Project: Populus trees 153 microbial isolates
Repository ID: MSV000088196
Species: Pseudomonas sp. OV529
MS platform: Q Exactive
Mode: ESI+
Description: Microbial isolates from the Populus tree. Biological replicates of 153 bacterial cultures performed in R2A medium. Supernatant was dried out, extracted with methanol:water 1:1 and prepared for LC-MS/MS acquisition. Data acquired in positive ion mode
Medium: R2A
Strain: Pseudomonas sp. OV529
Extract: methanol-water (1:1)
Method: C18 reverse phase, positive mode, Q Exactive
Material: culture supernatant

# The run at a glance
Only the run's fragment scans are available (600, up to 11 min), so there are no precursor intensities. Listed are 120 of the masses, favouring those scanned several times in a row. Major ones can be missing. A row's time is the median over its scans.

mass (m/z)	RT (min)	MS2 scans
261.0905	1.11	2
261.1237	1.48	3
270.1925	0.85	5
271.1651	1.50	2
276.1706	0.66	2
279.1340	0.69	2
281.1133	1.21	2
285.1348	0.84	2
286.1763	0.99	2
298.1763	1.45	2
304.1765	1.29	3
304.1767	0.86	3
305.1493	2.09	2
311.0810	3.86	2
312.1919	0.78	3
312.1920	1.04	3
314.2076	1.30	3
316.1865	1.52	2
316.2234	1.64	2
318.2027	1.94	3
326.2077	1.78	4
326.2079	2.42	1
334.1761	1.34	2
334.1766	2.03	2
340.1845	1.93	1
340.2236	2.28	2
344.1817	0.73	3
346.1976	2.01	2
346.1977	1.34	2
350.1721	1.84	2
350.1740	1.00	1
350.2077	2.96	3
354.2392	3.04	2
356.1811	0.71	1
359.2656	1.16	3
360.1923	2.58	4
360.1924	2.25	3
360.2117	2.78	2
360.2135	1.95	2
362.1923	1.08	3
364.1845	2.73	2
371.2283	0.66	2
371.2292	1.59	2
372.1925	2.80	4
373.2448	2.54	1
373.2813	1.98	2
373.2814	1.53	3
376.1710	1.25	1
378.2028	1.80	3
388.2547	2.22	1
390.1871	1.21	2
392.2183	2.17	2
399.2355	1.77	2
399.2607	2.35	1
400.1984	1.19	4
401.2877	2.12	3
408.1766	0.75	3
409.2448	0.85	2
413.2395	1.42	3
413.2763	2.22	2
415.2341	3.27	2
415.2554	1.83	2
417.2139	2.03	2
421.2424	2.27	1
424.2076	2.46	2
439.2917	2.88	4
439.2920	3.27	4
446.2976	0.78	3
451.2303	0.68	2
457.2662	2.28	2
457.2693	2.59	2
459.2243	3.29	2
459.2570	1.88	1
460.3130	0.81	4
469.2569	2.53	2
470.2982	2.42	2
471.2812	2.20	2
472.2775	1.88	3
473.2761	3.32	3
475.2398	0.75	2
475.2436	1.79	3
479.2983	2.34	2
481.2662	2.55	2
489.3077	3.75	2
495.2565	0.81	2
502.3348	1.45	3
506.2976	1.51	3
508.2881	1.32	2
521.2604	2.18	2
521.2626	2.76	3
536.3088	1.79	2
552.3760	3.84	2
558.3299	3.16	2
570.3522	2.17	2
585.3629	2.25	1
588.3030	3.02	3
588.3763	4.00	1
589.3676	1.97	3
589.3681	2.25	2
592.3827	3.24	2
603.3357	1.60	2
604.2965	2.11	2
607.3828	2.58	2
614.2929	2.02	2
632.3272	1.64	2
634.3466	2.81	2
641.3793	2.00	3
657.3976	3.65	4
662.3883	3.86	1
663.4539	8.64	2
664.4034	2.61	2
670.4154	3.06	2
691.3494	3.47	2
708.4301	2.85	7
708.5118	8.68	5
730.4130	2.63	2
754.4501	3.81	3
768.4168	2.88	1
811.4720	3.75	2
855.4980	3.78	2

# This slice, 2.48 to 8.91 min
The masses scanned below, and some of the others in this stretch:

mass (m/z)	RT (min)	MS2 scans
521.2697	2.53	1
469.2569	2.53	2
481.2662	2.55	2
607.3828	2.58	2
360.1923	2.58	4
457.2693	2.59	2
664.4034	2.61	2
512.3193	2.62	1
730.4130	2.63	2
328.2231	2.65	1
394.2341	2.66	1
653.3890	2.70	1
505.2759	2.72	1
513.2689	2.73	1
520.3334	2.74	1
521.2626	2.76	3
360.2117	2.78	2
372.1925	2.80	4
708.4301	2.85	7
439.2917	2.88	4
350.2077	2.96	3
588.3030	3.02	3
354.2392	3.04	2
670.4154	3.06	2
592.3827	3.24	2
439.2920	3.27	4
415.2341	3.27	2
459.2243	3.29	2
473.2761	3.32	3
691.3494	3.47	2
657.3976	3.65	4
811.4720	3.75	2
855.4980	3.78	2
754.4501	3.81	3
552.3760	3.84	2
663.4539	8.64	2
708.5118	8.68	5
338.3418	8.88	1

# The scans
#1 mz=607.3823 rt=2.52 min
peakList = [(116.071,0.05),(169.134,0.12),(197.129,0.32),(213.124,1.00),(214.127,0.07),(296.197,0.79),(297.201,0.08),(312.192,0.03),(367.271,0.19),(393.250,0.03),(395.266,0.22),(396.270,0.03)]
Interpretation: Tentatively CC(C)C(NC(=O)C1CCCN1)C(=O)NC(C(=O)NC(C(=O)N1CCCC1C(=O)N1CCCC1C(=O)O)C(C)C)C(C)C or a related isomer (C30H50N6O7, [M+H]+). Estimated probability 0.65. Likely class: Polypeptides.
Peak assignments: 116.071: C5H10NO2+; 169.134: C9H17N2O+; 197.129: C10H17N2O2+; 213.124: C10H17N2O3+; 296.197: C15H26N3O3+; 395.266: C20H35N4O4+

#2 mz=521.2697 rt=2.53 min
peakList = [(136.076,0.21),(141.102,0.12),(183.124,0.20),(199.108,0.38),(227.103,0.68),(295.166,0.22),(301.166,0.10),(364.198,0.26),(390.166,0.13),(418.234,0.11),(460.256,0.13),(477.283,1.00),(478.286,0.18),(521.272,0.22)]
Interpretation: Small ions: 141.102 C7H13N2O+, 136.076 C8H10NO+. Often a marker: 136.076 (tyrosine immonium); isomers are possible. Formula: undetermined. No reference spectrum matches.

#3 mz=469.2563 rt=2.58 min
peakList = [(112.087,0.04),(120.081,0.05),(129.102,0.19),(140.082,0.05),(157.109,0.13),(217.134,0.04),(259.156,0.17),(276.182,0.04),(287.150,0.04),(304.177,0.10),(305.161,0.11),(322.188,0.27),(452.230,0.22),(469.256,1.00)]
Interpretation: Tentatively Arg-Phe-Phe, NC(N)=NCCCC(N)C(=O)NC(Cc1ccccc1)C(=O)NC(Cc1ccccc1)C(=O)O or a related isomer (C24H32N6O4, [M+H]+). Estimated probability 0.52. Likely class: Polypeptides.
Candidates for C24H32N6O4 [M+H]+, with the chance of each: 0.39 Arg-Phe-Phe, NC(N)=NCCCC(N)C(=O)NC(Cc1ccccc1)C(=O)NC(Cc1ccccc1)C(=O)O; 0.05 Phe-Arg-Phe, NC(N)=NCCCC(NC(=O)C(N)Cc1ccccc1)C(=O)NC(Cc1ccccc1)C(=O)O; 0.56 not listed
Peak assignments: 112.087: C5H10N3+; 120.081: C8H10N+; 140.082: C6H10N3O+; 157.109: C6H13N4O+; 217.134: C13H17N2O+; 259.156: C14H19N4O+; 276.182: C14H22N5O+; 287.150: C15H19N4O2+; 304.177: C15H22N5O2+; 305.161: C15H21N4O3+; 322.188: C15H24N5O3+; 452.230: C24H30N5O4+; 469.256: C24H33N6O4+ (precursor)

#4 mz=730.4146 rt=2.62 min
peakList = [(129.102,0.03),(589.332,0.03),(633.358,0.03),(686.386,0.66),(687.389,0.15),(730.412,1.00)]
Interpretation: Tentatively CC(C)C(NC(=O)C(NC(=O)C1CCCN1C(=O)C(N)C(C)O)C(C)C)C(=O)NC(C(=O)N1CCCC1C(=O)N1CCCC1C(=O)O)C(C)C or a related isomer (C34H57N7O9, [M+Na]+). Another ion of the same compound would help confirm this. Estimated probability 0.64.
Peak assignments: 589.332: C27H46N6NaO7+; 633.358: C29H50N6NaO8+; 730.412: C34H57N7NaO9+ (precursor)

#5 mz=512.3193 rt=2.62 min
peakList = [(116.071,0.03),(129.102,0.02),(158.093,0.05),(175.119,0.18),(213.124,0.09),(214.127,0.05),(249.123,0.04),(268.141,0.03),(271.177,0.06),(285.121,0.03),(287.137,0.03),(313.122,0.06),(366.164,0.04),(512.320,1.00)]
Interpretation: Likely formula C23H41N7O6 ([M+H]+, ion C23H42N7O6+). Estimated probability 0.80.
Peak assignments: 116.071: C5H10NO2+; 158.093: C6H12N3O2+; 175.119: C6H15N4O2+; 213.124: C10H17N2O3+; 249.123: C13H17N2O3+; 268.141: C11H18N5O3+; 271.177: C12H23N4O3+; 285.121: C13H19NO6+•; 287.137: C13H21NO6+•; 366.164: C15H22N6O5+•; 512.320: C23H42N7O6+ (precursor)

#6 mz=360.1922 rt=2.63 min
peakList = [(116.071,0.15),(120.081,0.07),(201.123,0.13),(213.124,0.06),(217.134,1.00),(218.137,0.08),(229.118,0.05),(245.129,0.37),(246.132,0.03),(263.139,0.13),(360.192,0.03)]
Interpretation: Likely Pro-Phe-Pro, O=C(NC(Cc1ccccc1)C(=O)N1CCCC1C(=O)O)C1CCCN1 or a close isomer (C19H25N3O4, [M+H]+). Estimated probability 0.73. Likely class: Polypeptides.
Peak assignments: 116.071: C5H10NO2+; 120.081: C8H10N+; 201.123: C9H17N2O3+; 213.124: C10H17N2O3+; 217.134: C13H17N2O+; 229.118: C10H17N2O4+; 245.129: C14H17N2O2+; 263.139: C14H19N2O3+; 360.192: C19H26N3O4+ (precursor)

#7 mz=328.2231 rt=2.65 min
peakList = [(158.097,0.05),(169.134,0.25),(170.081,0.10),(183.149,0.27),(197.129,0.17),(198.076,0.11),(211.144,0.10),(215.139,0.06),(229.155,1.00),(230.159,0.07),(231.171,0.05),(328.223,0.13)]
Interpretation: Likely formula C16H29N3O4 ([M+H]+, ion C16H30N3O4+). Estimated probability 1.00. Likely class: Carboxylic acids and derivatives.
Candidates for C16H29N3O4 [M+H]+, with the chance of each: 0.19 Diprotin B, CC(C)CC(NC(=O)C1CCCN1C(=O)C(N)C(C)C)C(=O)O; 0.09 CCC(C)C(NC(=O)C1CCCN1C(=O)C(N)C(C)C)C(=O)O; 0.72 not listed
Peak assignments: 158.097: C11H12N+; 169.134: C9H17N2O+; 170.081: C8H12NO3+; 183.149: C10H19N2O+; 197.129: C10H17N2O2+; 198.076: C9H12NO4+; 211.144: C11H19N2O2+; 215.139: C10H19N2O3+; 229.155: C11H21N2O3+; 231.171: C11H23N2O3+; 328.223: C16H30N3O4+ (precursor)

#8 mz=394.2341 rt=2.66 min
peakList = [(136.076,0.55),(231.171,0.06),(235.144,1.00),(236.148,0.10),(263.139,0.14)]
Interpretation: Likely formula C20H31N3O5 ([M+H]+, ion C20H32N3O5+). Estimated probability 0.99.
Candidates for C20H31N3O5 [M+H]+, with the chance of each: 0.11 Tyr-Val-Leu, CC(C)CC(NC(=O)C(NC(=O)C(N)Cc1ccc(O)cc1)C(C)C)C(=O)O; 0.07 Tyr-Val-Ile, CCC(C)C(NC(=O)C(NC(=O)C(N)Cc1ccc(O)cc1)C(C)C)C(=O)O; 0.82 not listed
Peak assignments: 136.076: C8H10NO+; 231.171: C11H23N2O3+; 235.144: C13H19N2O2+; 263.139: C14H19N2O3+

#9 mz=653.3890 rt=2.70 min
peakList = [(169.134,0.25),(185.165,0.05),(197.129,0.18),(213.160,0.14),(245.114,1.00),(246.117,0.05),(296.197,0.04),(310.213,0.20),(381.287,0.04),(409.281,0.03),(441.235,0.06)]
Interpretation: Tentatively CC(C)CC(NC(=O)C(N)C(C)C)C(=O)N1CCCC1C(=O)NC(C(=O)N1CCCC1C(=O)NC(CCC(=O)O)C(=O)O)C(C)C or a related isomer (C31H52N6O9, [M+H]+). Estimated probability 0.57.
Peak assignments: 169.134: C9H17N2O+; 185.165: C10H21N2O+; 197.129: C10H17N2O2+; 213.160: C11H21N2O2+; 245.114: C10H17N2O5+; 310.213: C16H28N3O3+; 441.235: C20H33N4O7+

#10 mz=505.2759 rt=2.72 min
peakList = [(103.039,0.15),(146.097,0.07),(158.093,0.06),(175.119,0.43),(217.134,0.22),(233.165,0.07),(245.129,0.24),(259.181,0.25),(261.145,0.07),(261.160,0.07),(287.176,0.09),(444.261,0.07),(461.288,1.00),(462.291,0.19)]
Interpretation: Ion formula probably C24H37N6O6+. Estimated probability 0.76.
Peak assignments: 103.039: C4H7O3+; 146.097: C10H12N+; 158.093: C6H12N3O2+; 175.119: C6H15N4O2+; 217.134: C13H17N2O+; 233.165: C14H21N2O+; 245.129: C14H17N2O2+; 259.181: C16H23N2O+; 261.145: C11H21N2O5+; 261.160: C15H21N2O2+; 287.176: C17H23N2O2+; 444.261: C23H34N5O4+; 461.288: C23H37N6O4+

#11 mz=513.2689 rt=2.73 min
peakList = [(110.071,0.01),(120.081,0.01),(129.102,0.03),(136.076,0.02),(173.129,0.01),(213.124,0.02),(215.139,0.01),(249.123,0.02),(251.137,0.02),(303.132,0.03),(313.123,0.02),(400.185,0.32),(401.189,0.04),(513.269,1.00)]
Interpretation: Likely formula C25H38N4O6 ([M+Na]+, ion C25H38N4NaO6+). Estimated probability 0.99.
Peak assignments: 120.081: C8H10N+; 136.076: C8H10NO+; 173.129: C8H17N2O2+; 213.124: C10H17N2O3+; 215.139: C10H19N2O3+; 249.123: C13H17N2O3+; 251.137: C11H20N2NaO3+; 303.132: C14H20N2NaO4+; 313.123: C22H17O2+; 400.185: C19H27N3NaO5+; 513.269: C25H38N4NaO6+ (precursor)

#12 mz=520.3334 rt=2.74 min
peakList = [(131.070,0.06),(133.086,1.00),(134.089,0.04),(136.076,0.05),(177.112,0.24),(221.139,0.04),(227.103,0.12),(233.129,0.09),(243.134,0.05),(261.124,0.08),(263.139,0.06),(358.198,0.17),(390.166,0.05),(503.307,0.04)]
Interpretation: Likely undecaethylene glycol, OCCOCCOCCOCCOCCOCCOCCOCCOCCOCCOCCO or a close isomer (C22H46O12, [M+NH4]+). Estimated probability 0.78. Likely class: Organooxygen compounds.
Candidates for C22H46O12 [M+NH4]+, with the chance of each: 0.39 undecaethylene glycol, OCCOCCOCCOCCOCCOCCOCCOCCOCCOCCOCCO; 0.61 not listed
Peak assignments: 131.070: C6H11O3+; 133.086: C6H13O3+; 177.112: C8H17O4+; 503.307: C22H47O12+

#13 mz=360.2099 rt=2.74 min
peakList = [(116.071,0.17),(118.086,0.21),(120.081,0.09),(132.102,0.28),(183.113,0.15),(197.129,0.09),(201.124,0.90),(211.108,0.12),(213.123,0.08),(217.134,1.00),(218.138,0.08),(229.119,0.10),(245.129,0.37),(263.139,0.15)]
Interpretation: Small ions: 132.102 C6H14NO2+, 120.081 C8H10N+, 118.086 C5H12NO2+, 116.071 C5H10NO2+. Formula: undetermined. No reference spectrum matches.

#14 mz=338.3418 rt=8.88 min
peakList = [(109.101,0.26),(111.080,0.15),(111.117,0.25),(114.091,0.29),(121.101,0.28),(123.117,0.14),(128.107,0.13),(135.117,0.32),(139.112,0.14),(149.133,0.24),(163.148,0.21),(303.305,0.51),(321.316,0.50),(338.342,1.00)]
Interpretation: [M+H]+ of FA 22:1 amide, C22H43NO. Estimated probability 0.96.
Peak assignments: 109.101: C8H13+; 111.080: C7H11O+; 111.117: C8H15+; 114.091: C6H12NO+; 121.101: C9H13+; 123.117: C9H15+; 128.107: C7H14NO+; 135.117: C10H15+; 139.112: C9H15O+; 149.133: C11H17+; 163.148: C12H19+; 303.305: C22H39+; 321.316: C22H41O+; 338.342: C22H44NO+ (precursor)

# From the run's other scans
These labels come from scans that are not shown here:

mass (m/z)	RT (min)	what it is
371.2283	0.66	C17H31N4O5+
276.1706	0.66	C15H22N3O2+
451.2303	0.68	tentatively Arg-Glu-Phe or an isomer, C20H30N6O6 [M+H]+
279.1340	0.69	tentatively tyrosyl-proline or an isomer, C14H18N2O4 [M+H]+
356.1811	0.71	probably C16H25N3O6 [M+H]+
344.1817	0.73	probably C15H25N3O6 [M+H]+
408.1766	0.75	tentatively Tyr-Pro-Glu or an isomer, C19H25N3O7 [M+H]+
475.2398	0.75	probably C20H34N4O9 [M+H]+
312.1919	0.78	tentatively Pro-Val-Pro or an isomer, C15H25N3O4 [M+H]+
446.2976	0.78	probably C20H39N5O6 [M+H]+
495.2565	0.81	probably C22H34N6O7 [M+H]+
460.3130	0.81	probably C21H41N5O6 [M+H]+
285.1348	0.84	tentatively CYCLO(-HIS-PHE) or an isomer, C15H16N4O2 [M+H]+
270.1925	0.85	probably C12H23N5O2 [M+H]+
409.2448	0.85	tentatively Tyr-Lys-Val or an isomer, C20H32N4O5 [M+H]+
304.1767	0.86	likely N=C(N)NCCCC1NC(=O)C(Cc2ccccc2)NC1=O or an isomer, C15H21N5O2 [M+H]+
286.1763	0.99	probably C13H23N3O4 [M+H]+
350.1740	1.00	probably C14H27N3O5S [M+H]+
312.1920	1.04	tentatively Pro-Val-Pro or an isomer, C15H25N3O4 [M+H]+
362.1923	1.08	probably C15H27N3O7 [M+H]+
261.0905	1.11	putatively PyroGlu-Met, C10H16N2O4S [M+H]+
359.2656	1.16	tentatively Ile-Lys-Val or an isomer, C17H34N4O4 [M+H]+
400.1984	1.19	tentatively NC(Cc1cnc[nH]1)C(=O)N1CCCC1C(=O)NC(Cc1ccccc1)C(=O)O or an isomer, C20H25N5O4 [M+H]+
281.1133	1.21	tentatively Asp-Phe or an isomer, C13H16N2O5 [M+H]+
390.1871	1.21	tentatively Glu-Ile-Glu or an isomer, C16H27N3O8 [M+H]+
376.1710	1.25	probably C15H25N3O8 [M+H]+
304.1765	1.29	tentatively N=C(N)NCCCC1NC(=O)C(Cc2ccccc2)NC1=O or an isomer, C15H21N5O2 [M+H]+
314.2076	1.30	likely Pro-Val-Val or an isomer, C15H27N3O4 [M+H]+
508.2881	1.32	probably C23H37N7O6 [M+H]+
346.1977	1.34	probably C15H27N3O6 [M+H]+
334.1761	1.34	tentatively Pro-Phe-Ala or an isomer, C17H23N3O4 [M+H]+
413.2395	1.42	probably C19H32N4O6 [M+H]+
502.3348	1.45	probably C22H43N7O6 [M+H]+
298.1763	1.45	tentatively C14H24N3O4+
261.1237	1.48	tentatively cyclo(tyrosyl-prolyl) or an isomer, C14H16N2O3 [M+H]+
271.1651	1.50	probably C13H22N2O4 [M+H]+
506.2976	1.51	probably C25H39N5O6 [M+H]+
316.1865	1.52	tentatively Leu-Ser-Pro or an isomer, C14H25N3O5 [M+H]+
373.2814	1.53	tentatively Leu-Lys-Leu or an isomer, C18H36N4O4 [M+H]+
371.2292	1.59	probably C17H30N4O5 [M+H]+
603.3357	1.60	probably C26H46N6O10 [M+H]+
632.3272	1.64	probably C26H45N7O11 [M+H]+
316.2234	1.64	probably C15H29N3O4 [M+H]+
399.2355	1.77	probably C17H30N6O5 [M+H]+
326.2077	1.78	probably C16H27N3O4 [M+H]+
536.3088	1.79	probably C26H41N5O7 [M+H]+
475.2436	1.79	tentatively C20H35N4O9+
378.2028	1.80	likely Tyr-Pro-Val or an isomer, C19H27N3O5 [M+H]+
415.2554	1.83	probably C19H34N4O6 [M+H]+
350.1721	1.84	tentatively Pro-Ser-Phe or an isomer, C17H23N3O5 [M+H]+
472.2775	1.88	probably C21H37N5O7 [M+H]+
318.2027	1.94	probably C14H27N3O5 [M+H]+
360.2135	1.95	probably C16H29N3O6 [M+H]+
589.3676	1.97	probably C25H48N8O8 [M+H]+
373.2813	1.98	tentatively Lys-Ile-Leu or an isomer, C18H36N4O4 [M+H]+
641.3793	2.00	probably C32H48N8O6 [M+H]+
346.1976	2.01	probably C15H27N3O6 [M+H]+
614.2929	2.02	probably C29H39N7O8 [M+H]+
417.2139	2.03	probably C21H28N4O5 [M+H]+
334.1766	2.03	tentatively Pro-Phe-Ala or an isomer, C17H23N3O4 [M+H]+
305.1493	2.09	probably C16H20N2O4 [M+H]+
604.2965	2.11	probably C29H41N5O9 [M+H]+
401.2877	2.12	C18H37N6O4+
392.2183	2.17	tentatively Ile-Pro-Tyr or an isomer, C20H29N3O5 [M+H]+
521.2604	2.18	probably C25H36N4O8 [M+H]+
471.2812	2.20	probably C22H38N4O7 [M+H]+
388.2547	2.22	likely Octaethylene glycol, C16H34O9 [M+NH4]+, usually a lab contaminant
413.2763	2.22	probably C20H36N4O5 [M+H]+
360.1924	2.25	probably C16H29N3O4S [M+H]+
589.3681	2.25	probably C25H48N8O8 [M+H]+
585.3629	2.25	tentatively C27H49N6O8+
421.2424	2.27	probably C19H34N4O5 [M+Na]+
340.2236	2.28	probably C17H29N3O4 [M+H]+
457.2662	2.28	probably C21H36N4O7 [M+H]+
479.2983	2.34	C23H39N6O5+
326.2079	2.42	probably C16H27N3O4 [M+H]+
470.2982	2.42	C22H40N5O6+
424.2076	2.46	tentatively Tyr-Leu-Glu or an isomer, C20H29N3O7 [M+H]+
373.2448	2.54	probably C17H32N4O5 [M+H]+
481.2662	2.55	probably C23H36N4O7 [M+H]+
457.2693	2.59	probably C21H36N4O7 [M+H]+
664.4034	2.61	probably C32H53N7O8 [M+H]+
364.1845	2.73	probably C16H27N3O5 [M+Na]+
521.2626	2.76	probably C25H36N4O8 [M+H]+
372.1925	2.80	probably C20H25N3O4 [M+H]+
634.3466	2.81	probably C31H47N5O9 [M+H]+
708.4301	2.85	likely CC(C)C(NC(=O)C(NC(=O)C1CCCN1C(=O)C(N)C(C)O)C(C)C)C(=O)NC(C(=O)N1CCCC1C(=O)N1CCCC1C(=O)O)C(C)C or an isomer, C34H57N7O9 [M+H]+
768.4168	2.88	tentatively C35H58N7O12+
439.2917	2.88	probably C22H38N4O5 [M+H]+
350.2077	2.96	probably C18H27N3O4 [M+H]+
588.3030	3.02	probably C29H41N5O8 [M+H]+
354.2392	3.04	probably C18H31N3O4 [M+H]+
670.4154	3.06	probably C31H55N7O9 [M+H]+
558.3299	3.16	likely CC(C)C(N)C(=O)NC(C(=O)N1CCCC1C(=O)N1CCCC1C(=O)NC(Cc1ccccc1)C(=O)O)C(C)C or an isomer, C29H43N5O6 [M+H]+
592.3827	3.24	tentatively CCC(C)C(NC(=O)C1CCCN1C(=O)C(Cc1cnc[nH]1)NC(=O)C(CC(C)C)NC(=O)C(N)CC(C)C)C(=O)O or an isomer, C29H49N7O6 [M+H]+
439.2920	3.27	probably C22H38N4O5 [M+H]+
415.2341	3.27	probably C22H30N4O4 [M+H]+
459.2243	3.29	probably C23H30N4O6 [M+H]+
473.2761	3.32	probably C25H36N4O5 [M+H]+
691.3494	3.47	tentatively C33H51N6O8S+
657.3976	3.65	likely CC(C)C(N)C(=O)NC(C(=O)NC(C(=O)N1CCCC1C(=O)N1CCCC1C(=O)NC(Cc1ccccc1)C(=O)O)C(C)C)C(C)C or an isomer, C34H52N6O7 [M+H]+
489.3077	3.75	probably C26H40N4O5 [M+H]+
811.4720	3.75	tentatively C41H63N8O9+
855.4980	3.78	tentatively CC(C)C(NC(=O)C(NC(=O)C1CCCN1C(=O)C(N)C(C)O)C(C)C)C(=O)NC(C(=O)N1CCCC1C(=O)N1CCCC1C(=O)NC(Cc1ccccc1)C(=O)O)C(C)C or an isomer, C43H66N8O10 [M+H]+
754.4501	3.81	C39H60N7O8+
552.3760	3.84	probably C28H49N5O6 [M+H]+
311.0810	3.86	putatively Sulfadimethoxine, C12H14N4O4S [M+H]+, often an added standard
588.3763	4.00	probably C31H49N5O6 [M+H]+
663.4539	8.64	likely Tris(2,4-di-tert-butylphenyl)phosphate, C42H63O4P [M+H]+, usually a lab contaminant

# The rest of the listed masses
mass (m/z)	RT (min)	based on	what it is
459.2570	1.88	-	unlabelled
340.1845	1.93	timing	probably [M+Na]+ of the molecule that gives 318.2027 (C14H27N3O5)
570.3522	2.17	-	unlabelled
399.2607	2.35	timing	probably [M+H]+ of the molecule that gives 421.2424 (C19H34N4O5)
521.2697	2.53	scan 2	unlabelled
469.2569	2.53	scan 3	tentatively Arg-Phe-Phe or an isomer, C24H32N6O4 [M+H]+
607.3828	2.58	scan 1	tentatively CC(C)C(NC(=O)C1CCCN1)C(=O)NC(C(=O)NC(C(=O)N1CCCC1C(=O)N1CCCC1C(=O)O)C(C)C)C(C)C or an isomer, C30H50N6O7 [M+H]+
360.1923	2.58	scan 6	likely Pro-Phe-Pro or an isomer, C19H25N3O4 [M+H]+
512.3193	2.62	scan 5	probably C23H41N7O6 [M+H]+
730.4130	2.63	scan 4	tentatively CC(C)C(NC(=O)C(NC(=O)C1CCCN1C(=O)C(N)C(C)O)C(C)C)C(=O)NC(C(=O)N1CCCC1C(=O)N1CCCC1C(=O)O)C(C)C or an isomer, C34H57N7O9 [M+Na]+
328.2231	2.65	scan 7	probably C16H29N3O4 [M+H]+
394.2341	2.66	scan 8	probably C20H31N3O5 [M+H]+
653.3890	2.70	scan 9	tentatively CC(C)CC(NC(=O)C(N)C(C)C)C(=O)N1CCCC1C(=O)NC(C(=O)N1CCCC1C(=O)NC(CCC(=O)O)C(=O)O)C(C)C or an isomer, C31H52N6O9 [M+H]+
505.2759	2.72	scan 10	tentatively C24H37N6O6+
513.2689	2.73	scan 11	probably C25H38N4O6 [M+Na]+
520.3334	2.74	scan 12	likely undecaethylene glycol or an isomer, C22H46O12 [M+NH4]+, usually a lab contaminant
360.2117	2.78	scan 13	unlabelled
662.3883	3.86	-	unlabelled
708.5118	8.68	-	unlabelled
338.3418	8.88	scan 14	FA 22:1 amide, C22H43NO [M+H]+, usually a lab contaminant

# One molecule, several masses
- At 1.94 min, 2 masses probably come from one molecule, C14H27N3O5: 318.2027 [M+H]+ and 340.1845 [M+Na]+.
- At 2.27 min, 2 masses probably come from one molecule, C19H34N4O5: 421.2424 [M+Na]+ and 399.2607 [M+H]+.